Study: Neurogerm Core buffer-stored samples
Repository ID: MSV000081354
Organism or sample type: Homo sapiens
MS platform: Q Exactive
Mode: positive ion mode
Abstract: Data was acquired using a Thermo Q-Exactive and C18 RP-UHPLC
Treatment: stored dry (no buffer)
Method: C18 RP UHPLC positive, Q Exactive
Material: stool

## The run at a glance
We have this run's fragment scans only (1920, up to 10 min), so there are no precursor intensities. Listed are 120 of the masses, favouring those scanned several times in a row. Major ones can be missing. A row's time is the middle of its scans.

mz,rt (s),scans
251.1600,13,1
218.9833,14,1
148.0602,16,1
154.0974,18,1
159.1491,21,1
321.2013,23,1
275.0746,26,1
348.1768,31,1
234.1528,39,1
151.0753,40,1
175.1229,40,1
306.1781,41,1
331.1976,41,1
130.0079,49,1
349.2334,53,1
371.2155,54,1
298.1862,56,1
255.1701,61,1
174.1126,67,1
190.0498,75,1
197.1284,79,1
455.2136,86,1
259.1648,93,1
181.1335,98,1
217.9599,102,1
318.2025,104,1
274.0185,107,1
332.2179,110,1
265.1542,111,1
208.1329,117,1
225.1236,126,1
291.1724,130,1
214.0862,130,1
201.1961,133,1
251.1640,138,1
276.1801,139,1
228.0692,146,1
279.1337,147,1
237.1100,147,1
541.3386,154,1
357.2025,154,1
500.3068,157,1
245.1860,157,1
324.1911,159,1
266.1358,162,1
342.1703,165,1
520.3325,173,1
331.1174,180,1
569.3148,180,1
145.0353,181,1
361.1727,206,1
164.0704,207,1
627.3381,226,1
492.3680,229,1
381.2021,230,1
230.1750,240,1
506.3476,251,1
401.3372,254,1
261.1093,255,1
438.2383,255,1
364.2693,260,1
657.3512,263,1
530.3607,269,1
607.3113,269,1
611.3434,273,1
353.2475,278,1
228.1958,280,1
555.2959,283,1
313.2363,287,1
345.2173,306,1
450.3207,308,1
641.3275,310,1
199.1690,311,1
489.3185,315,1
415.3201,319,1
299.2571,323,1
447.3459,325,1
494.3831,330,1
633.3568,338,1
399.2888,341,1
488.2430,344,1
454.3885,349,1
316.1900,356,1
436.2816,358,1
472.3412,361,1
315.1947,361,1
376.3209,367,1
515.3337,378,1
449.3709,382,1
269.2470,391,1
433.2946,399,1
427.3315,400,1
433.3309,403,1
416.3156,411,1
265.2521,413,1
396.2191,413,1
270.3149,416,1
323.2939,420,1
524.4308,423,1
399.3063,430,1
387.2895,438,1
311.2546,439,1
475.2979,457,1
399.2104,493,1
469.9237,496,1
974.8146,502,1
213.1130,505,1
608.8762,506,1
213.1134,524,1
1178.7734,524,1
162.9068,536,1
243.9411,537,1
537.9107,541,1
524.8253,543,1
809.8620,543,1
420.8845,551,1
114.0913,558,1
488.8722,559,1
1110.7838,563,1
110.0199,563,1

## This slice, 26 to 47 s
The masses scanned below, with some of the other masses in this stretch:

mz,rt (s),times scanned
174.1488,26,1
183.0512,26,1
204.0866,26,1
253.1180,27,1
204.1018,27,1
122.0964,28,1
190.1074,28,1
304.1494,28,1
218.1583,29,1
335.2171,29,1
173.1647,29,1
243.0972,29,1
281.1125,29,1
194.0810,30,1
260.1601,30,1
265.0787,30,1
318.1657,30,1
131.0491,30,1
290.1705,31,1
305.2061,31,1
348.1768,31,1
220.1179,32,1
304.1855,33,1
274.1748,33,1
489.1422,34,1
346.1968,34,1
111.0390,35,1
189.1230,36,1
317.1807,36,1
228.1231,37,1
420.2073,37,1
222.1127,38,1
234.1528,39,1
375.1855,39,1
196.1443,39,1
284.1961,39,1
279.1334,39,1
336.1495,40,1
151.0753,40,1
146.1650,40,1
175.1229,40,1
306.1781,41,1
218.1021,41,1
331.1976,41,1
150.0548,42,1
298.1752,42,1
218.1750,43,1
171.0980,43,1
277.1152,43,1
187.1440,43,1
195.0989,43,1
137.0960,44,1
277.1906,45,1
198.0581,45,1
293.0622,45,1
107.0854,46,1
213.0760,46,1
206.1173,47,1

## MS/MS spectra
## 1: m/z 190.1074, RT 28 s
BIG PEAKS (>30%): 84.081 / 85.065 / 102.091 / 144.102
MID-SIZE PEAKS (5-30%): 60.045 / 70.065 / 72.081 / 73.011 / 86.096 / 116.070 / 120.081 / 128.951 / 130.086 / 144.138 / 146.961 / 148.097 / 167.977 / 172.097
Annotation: Ion formula C8H16NO4+; adduct and structure open.
Peaks:
60.045: C2H6NO+
70.065: C4H8N+
72.081: C4H10N+
84.081: C5H10N+
85.065: C5H9O+
86.096: C5H12N+
102.091: C5H12NO+ (C3H4O3 lost)
116.070: C5H10NO2+ (C3H6O2 lost)
130.086: C6H12NO2+ (C2H4O2 lost)
144.102: C7H14NO2+ (CH2O2 lost)
148.097: C6H14NO3+ (C2H2O lost)
172.097: C8H14NO3+ (H2O lost)

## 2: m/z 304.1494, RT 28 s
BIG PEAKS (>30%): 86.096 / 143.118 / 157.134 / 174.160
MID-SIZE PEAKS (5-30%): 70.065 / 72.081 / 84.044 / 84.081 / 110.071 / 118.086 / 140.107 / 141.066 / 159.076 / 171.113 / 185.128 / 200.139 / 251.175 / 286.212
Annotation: C12H22N3O6+; most likely C12H21N3O6 as [M+H]+. No structure assigned.
Peaks:
70.065: C4H8N+
72.081: C4H10N+
84.044: C4H6NO+
84.081: C5H10N+
86.096: C5H12N+
110.071: C5H8N3+
118.086: C5H12NO2+
140.107: C8H14NO+
141.066: C6H9N2O2+
143.118: C7H15N2O+
157.134: C8H17N2O+
159.076: C6H11N2O3+
171.113: C8H15N2O2+
174.160: C8H20N3O+
185.128: C9H17N2O2+
200.139: C9H18N3O2+
Ranked candidates for C12H21N3O6 [M+H]+:
Gly-Ile-Asp, CCC(C)C(NC(=O)CN)C(=O)NC(CC(=O)O)C(=O)O, p=0.10
Gly-Leu-Asp, CC(C)CC(NC(=O)CN)C(=O)NC(CC(=O)O)C(=O)O, p=0.06
not listed, p=0.84

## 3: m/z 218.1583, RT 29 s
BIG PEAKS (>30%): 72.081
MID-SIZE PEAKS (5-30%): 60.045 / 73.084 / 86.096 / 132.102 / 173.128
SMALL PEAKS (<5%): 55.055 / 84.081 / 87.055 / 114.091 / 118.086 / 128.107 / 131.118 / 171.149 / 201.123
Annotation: Small ions: 86.096 C5H12N+, 72.081 C4H10N+, 60.045 C2H6NO+.

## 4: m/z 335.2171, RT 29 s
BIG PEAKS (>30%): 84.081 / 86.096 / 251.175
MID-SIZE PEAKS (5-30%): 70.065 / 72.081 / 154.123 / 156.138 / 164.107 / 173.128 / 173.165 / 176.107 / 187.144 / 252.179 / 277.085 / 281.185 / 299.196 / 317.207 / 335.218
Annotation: C15H31N2O6+; most likely C15H30N2O6 as [M+H]+. No structure assigned.
Peaks:
70.065: C4H8N+
72.081: C4H10N+
84.081: C5H10N+
86.096: C5H12N+
154.123: C9H16NO+
156.138: C9H18NO+
164.107: C10H14NO+
173.128: C8H17N2O2+
173.165: C9H21N2O+
176.107: C11H14NO+
187.144: C9H19N2O2+
251.175: C14H23N2O2+
281.185: C15H25N2O3+ (3 H2O lost)
299.196: C15H27N2O4+ (2 H2O lost)
317.207: C15H29N2O5+ (H2O lost)
335.218: C15H31N2O6+ precursor
Ranked candidates for C15H30N2O6 [M+H]+:
CCCC(=O)NCCCCCNCC(=O)C(O)C(O)C(O)CO (in silico), p=0.11
not listed, p=0.89

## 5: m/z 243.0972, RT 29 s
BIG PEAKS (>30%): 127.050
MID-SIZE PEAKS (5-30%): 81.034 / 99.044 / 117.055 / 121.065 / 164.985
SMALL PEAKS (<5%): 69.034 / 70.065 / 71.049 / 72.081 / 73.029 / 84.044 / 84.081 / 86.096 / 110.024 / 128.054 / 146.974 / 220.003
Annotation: C10H14N2O5, seen as [M+H]+. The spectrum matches Thymidine, Cc1cn(C2CC(O)C(CO)O2)c(=O)[nH]c1=O (MSI level 2).
Peaks:
69.034: C4H5O+
71.049: C4H7O+
73.029: C3H5O2+
81.034: C5H5O+
84.044: C4H6NO+
99.044: C5H7O2+
110.024: C5H4NO2+
117.055: C5H9O3+ from *C1CC(O)C(CO)O1
127.050: C5H7N2O2+ from *n1cc(C)c(=O)[nH]c1=O

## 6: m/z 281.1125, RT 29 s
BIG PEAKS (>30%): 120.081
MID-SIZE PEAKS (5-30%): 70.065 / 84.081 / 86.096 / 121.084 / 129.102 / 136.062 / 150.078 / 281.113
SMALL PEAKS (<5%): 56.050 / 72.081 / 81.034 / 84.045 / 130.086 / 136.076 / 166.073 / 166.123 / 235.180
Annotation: [M+H]+ of C13H16N2O5; probably H-phe-asp-oh, NC(Cc1ccccc1)C(=O)NC(CC(=O)O)C(=O)O or a near isomer. Class: Carboxylic acids and derivatives.
Peaks:
70.065: C4H8N+
72.081: C4H10N+
84.081: C5H10N+
86.096: C5H12N+
120.081: C8H10N+
129.102: C6H13N2O+
281.113: C13H17N2O5+ precursor

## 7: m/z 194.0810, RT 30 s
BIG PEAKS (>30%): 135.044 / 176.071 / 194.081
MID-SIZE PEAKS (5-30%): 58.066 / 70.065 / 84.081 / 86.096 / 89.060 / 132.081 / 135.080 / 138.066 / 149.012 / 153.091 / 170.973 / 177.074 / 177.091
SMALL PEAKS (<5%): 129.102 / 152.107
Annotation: C10H12NO3+; most likely C10H11NO3 as [M+H]+. No structure assigned.
Peaks:
58.066: C3H8N+
70.065: C4H8N+
89.060: C4H9O2+
132.081: C9H10N+ (CH2O3 lost)
135.044: C8H7O2+ (C2H5NO lost)
135.080: C9H11O+ (CHNO2 lost)
176.071: C10H10NO2+ (H2O lost)
194.081: C10H12NO3+ precursor

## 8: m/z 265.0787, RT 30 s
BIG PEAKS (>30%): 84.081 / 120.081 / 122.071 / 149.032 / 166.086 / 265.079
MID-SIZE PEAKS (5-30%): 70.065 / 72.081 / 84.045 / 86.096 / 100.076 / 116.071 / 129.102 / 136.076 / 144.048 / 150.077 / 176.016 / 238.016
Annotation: Appears at about the same time as scan 5, and together they fit one molecule, C10H14N2O5, as [M+H]+ there and [M+Na]+ here. The ion is then C10H14N2NaO5+.
Peaks:
70.065: C4H8N+
72.081: C4H10N+
84.045: C4H6NO+
84.081: C5H10N+
86.096: C5H12N+
100.076: C5H10NO+
116.071: C5H10NO2+
120.081: C8H10N+
129.102: C6H13N2O+
136.076: C8H10NO+
149.032: C5H6N2NaO2+
166.086: C9H12NO2+ (CH2NNaO3 lost)
265.079: C10H14N2NaO5+ precursor

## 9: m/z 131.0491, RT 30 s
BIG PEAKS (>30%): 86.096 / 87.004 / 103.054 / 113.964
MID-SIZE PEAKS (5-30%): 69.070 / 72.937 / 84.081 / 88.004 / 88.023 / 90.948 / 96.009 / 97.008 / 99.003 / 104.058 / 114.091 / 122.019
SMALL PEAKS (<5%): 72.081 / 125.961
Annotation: Precursor loses CO to 103.054. Small ions: 103.054 C8H7+, 84.081 C5H10N+, 69.070 C5H9+.

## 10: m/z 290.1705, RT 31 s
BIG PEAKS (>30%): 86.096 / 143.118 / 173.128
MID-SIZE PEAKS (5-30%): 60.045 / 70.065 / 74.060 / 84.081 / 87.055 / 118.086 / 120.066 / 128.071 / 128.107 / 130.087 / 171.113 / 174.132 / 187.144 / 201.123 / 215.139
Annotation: C12H24N3O5+; most likely C12H23N3O5 as [M+H]+. No structure assigned.
Peaks:
60.045: C2H6NO+
70.065: C4H8N+
74.060: C3H8NO+
84.081: C5H10N+
86.096: C5H12N+
87.055: C3H7N2O+
118.086: C5H12NO2+
120.066: C4H10NO3+
128.071: C6H10NO2+
128.107: C7H14NO+
130.087: C6H12NO2+
143.118: C7H15N2O+
171.113: C8H15N2O2+
173.128: C8H17N2O2+
187.144: C9H19N2O2+
201.123: C9H17N2O3+ (C3H7NO2 lost)
215.139: C10H19N2O3+ (C2H5NO2 lost)
Ranked candidates for C12H23N3O5 [M+H]+:
Gly-Thr-Ile, CCC(C)C(NC(=O)C(NC(=O)CN)C(C)O)C(=O)O, p=0.08
Ser-Ala-Ile, CCC(C)C(NC(=O)C(C)NC(=O)C(N)CO)C(=O)O, p=0.04
Gly-Ile-Thr, CCC(C)C(NC(=O)CN)C(=O)NC(C(=O)O)C(C)O, p=0.04
not listed, p=0.84

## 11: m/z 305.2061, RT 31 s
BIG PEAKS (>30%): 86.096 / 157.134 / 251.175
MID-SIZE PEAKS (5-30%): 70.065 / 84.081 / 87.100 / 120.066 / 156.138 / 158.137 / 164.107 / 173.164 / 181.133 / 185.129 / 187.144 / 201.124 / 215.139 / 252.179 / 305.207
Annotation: Candidate ion formulas, none certain: C14H29N2O5+, score 0.28. Precursor loses 3 H2O to 251.175. Small ions: 157.134 C8H17N2O+, 156.138 C9H18NO+, 120.066 C4H10NO3+, 86.096 C5H12N+, 84.081 C5H10N+, 70.065 C4H8N+.

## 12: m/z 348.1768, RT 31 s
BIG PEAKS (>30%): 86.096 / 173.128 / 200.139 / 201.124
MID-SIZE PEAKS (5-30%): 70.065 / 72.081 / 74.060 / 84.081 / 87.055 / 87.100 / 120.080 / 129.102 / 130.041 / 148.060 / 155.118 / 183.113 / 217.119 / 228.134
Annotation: C14H26N3O7+; most likely C14H25N3O7 as [M+H]+. No structure assigned. Class: Polypeptides.
Peaks:
70.065: C4H8N+
72.081: C4H10N+
74.060: C3H8NO+
84.081: C5H10N+
86.096: C5H12N+
87.055: C3H7N2O+
120.080: C8H10N+
129.102: C6H13N2O+
130.041: C9H6O+•
148.060: C5H10NO4+
155.118: C8H15N2O+
173.128: C8H17N2O2+
183.113: C9H15N2O2+
200.139: C9H18N3O2+
201.124: C9H17N2O3+
217.119: C9H17N2O4+
228.134: C10H18N3O3+
Ranked candidates for C14H25N3O7 [M+H]+:
Leu-Ser-Glu, CC(C)CC(N)C(=O)NC(CO)C(=O)NC(CCC(=O)O)C(=O)O, p=0.14
not listed, p=0.86

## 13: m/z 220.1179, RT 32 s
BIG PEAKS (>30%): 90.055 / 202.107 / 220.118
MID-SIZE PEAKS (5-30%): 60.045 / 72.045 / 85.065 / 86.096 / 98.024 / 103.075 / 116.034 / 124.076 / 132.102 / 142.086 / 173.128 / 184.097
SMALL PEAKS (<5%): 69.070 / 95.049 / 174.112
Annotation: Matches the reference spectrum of pantothenic acid. Formula C9H17NO5, ion [M+H]+, structure OC(=O)CCNC(=O)C(O)C(C)(C)CO.
Peaks:
69.070: C5H9+
72.045: C3H6NO+
85.065: C5H9O+
86.096: C5H12N+
90.055: C3H8NO2+
95.049: C6H7O+
98.024: C4H4NO2+
103.075: C5H11O2+ from *C(O)C(C)(C)CO
116.034: C4H6NO3+ from *C(=O)NCCC(=O)O
124.076: C7H10NO+
142.086: C7H12NO2+ (C2H6O3 lost)
174.112: C8H16NO3+ (CH2O2 lost)
184.097: C9H14NO3+ (2 H2O lost)
202.107: C9H16NO4+ (H2O lost)
220.118: C9H18NO5+ precursor

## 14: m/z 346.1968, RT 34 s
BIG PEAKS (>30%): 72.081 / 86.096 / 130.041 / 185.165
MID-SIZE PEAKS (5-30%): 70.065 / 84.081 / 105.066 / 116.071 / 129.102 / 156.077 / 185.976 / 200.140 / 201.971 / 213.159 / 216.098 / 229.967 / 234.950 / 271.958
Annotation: C15H28N3O6+; most likely C15H27N3O6 as [M+H]+. No structure assigned. Class: Polypeptides.
Peaks:
70.065: C4H8N+
72.081: C4H10N+
84.081: C5H10N+
86.096: C5H12N+
105.066: C3H9N2O2+
116.071: C5H10NO2+
129.102: C6H13N2O+
130.041: C9H6O+•
156.077: C6H10N3O2+
185.165: C10H21N2O+
200.140: C9H18N3O2+
213.159: C11H21N2O2+
216.098: C8H14N3O4+

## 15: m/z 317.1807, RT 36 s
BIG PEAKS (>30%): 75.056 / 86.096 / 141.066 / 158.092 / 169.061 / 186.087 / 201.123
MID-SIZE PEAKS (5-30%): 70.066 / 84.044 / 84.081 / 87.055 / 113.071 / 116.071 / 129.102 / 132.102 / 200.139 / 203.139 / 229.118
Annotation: C13H25N4O5+; most likely C13H24N4O5 as [M+H]+. No structure assigned.
Peaks:
70.066: C4H8N+
75.056: C2H7N2O+
84.044: C4H6NO+
84.081: C5H10N+
86.096: C5H12N+
87.055: C3H7N2O+
113.071: C5H9N2O+
116.071: C5H10NO2+
129.102: C6H13N2O+
132.102: C6H14NO2+
141.066: C6H9N2O2+
158.092: C6H12N3O2+
169.061: C7H9N2O3+
186.087: C7H12N3O3+
200.139: C9H18N3O2+
201.123: C9H17N2O3+
203.139: C9H19N2O3+
229.118: C10H17N2O4+ (C3H8N2O lost)

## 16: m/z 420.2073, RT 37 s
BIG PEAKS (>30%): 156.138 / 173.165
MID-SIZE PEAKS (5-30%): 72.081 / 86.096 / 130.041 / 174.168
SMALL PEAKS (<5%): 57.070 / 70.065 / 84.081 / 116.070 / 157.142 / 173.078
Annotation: Candidate ion formulas, none certain: C28H26N3O+, score 0.54. The first would be C28H25N3O as [M+H]+. Under C28H26N3O+: assigned product ions: 86.096 C5H12N+, 72.081 C4H10N+.

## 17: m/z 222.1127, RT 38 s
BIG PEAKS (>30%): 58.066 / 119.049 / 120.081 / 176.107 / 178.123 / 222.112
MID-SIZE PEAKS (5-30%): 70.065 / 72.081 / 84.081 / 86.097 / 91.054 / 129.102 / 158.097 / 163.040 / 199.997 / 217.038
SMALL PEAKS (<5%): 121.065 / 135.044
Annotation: Ion formula C12H16NO3+; adduct and structure open.
Peaks:
58.066: C3H8N+
70.065: C4H8N+
72.081: C4H10N+
84.081: C5H10N+
86.097: C5H12N+
91.054: C7H7+
119.049: C8H7O+
120.081: C8H10N+
121.065: C8H9O+
135.044: C8H7O2+ (C4H9NO lost)
158.097: C11H12N+ (CH2O2 + H2O lost)
163.040: C9H7O3+ (C3H9N lost)
176.107: C11H14NO+ (CH2O2 lost)
178.123: C11H16NO+ (CO2 lost)
222.112: C12H16NO3+ precursor

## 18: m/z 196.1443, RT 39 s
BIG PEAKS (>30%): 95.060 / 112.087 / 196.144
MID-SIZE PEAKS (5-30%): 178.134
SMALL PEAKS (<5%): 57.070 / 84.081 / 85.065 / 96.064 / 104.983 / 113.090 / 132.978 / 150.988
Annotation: C10H18N3O+; most likely C10H17N3O as [M+H]+. No structure assigned. Class: Fatty Acyls.
Peaks:
95.060: C5H7N2+
112.087: C5H10N3+ (C5H8O lost)
178.134: C10H16N3+ (H2O lost)
196.144: C10H18N3O+ precursor

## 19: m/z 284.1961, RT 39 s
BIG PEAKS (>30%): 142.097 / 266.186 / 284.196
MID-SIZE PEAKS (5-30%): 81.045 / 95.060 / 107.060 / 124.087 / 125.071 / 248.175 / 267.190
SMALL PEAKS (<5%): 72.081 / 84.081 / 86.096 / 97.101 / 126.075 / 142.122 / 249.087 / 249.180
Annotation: C14H26N3O3+; most likely C14H25N3O3 as [M+H]+. No structure assigned.
Peaks:
81.045: C4H5N2+
95.060: C5H7N2+
107.060: C6H7N2+
124.087: C6H10N3+
125.071: C6H9N2O+
142.097: C6H12N3O+
248.175: C14H22N3O+ (2 H2O lost)
266.186: C14H24N3O2+ (H2O lost)
284.196: C14H26N3O3+ precursor
Ranked candidates for C14H25N3O3 [M+H]+:
CCCCCC(O)CC(=O)NC(CO)Cc1cnc[nH]1 (in silico), p=0.07
CCC(O)CCCCC(=O)NC(CO)Cc1cnc[nH]1 (in silico), p=0.03
O=C(CCCCCCCO)NC(CO)Cc1cnc[nH]1 (in silico), p=0.03
not listed, p=0.87

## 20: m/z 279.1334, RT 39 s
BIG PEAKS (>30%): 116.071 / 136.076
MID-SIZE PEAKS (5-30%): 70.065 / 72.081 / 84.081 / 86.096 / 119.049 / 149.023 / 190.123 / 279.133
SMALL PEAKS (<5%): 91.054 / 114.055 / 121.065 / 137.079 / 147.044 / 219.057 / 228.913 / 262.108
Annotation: C14H18N2O4, seen as [M+H]+. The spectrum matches tyrosyl-proline, NC(Cc1ccc(O)cc1)C(=O)N1CCCC1C(=O)O (MSI level 2).
Peaks:
70.065: C4H8N+ pyrrolinium (proline/pyrrolidine immonium)
72.081: C4H10N+
84.081: C5H10N+
86.096: C5H12N+
91.054: C7H7+ benzyl/tropylium
114.055: C5H8NO2+ from *N1CCCC1C(=O)O
116.071: C5H10NO2+ from *N1CCCC1C(=O)O
119.049: C8H7O+
121.065: C8H9O+
136.076: C8H10NO+ tyrosine immonium
147.044: C9H7O2+
149.023: C8H5O3+
262.108: C14H16NO4+ (NH3 lost)
279.133: C14H19N2O4+ precursor

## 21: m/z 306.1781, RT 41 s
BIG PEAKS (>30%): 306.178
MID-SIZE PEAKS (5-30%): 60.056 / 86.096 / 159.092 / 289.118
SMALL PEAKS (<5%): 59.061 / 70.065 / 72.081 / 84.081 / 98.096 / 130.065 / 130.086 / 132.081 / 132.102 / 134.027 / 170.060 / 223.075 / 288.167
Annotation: Elutes with scan 19, and together they fit one molecule, C14H25N3O3, as [M+H]+ there and [M+Na]+ here. From this scan alone: Small ions: 98.096 C6H12N+, 86.096 C5H12N+, 84.081 C5H10N+, 72.081 C4H10N+, 70.065 C4H8N+, 59.061 C2H7N2+.

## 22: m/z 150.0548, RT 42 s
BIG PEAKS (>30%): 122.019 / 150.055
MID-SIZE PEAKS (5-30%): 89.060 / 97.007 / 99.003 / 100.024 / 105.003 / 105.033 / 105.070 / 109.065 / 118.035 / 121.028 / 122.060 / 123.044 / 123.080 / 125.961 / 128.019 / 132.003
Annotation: Tentative composition C8H8NO2+. This spectrum alone may not be enough to confirm it.

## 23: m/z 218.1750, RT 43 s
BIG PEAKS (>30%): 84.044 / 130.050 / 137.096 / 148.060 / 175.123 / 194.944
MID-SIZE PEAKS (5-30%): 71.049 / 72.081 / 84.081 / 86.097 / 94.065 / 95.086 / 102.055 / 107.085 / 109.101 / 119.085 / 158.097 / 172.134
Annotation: Tentative composition C11H24NO3+. Much of the strong signal is not assigned to this ion.

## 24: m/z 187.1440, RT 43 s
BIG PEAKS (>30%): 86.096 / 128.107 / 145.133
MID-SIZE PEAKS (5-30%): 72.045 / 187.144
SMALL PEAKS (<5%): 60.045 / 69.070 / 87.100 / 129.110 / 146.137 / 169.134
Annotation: N-(5-acetamidopentyl)acetamide, C9H18N2O2, [M+H]+, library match (level 2). SMILES C(C)(=O)NCCCCCNC(C)=O A positional isomer or stereoisomer could give the same spectrum. (Organic acids and derivatives / Carboxylic acids and derivatives).
Peaks:
60.045: C2H6NO+
69.070: C5H9+
72.045: C3H6NO+
86.096: C5H12N+
128.107: C7H14NO+ from *CCCCCNC(C)=O
145.133: C7H17N2O+ (C2H2O lost)
169.134: C9H17N2O+ (H2O lost)
187.144: C9H19N2O2+ precursor

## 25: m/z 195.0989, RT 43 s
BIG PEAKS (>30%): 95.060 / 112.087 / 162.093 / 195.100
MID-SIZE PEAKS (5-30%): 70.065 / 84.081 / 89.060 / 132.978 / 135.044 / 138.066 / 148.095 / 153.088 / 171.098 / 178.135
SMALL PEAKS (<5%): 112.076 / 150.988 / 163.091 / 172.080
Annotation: Precursor loses C2H2O to 153.088. Small ions: 138.066 C6H8N3O+, 112.087 C5H10N3+, 89.060 C4H9O2+, 84.081 C5H10N+, 70.065 C4H8N+.

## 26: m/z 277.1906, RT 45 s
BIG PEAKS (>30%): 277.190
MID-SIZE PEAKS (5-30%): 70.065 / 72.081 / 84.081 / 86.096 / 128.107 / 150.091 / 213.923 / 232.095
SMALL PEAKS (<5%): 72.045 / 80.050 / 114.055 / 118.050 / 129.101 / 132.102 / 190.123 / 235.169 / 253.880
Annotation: Tentative composition C16H25N2O2+.
Peaks:
70.065: C4H8N+
72.045: C3H6NO+
72.081: C4H10N+
80.050: C5H6N+
84.081: C5H10N+
86.096: C5H12N+
114.055: C5H8NO2+
128.107: C7H14NO+
129.101: C6H13N2O+
132.102: C6H14NO2+
150.091: C9H12NO+
190.123: C12H16NO+ (C4H9NO lost)
235.169: C15H23O2+ (CH2N2 lost)
277.190: C16H25N2O2+ precursor

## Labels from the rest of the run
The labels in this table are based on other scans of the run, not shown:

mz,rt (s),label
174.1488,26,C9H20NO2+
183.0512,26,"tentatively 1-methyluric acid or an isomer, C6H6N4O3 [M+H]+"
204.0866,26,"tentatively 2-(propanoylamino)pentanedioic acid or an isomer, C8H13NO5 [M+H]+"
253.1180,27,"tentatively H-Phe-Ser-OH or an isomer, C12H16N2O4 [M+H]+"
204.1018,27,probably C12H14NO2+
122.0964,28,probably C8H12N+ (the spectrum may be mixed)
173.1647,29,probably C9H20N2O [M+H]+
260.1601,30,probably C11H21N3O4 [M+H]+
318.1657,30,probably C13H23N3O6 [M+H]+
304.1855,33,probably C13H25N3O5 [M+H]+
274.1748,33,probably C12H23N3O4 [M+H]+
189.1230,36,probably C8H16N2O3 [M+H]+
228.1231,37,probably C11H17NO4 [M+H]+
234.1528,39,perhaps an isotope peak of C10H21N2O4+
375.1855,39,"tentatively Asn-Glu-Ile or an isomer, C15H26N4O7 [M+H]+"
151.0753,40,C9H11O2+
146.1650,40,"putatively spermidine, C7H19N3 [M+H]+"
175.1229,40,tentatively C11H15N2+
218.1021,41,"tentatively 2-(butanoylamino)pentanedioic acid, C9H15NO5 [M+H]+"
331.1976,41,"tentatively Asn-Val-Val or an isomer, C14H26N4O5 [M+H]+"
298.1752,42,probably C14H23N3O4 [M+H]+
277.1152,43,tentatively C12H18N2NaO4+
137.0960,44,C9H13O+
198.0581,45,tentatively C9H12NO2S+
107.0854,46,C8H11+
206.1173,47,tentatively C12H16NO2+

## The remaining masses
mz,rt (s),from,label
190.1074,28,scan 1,C8H16NO4+
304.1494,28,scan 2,probably C12H21N3O6 [M+H]+
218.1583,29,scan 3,no label
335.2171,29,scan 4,probably C15H30N2O6 [M+H]+
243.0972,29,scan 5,"putatively Thymidine, C10H14N2O5 [M+H]+"
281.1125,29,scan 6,"likely H-phe-asp-oh or an isomer, C13H16N2O5 [M+H]+"
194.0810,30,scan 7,probably C10H11NO3 [M+H]+
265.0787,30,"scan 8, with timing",probably [M+Na]+ of the molecule that gives 243.0972 (putatively Thymidine)
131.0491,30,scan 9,no label
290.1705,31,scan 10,probably C12H23N3O5 [M+H]+
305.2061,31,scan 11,no label
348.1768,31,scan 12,probably C14H25N3O7 [M+H]+
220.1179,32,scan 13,"putatively pantothenic acid, C9H17NO5 [M+H]+"
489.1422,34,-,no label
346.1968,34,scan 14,probably C15H27N3O6 [M+H]+
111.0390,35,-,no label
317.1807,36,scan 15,probably C13H24N4O5 [M+H]+
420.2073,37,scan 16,no label
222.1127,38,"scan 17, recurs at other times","C12H16NO3+ (perhaps background, or a peak's tail)"
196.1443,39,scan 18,probably C10H17N3O [M+H]+
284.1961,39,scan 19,probably C14H25N3O3 [M+H]+
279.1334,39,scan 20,"putatively tyrosyl-proline, C14H18N2O4 [M+H]+"
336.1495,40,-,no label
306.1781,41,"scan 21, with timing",probably [M+Na]+ of the molecule that gives 284.1961 (C14H25N3O3)
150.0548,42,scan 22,tentatively C8H8NO2+
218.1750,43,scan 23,tentatively C11H24NO3+ (the spectrum may be mixed)
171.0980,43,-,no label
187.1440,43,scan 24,"putatively N-(5-acetamidopentyl)acetamide, C9H18N2O2 [M+H]+"
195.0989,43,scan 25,no label
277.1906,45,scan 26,tentatively C16H25N2O2+
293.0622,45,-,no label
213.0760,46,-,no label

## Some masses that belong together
- At 29 s, 2 masses probably come from one molecule, putatively Thymidine (C10H14N2O5): 243.0972 [M+H]+ and 265.0787 [M+Na]+.
- At 39 s, 2 masses probably come from one molecule, C14H25N3O3: 284.1961 [M+H]+ and 306.1781 [M+Na]+.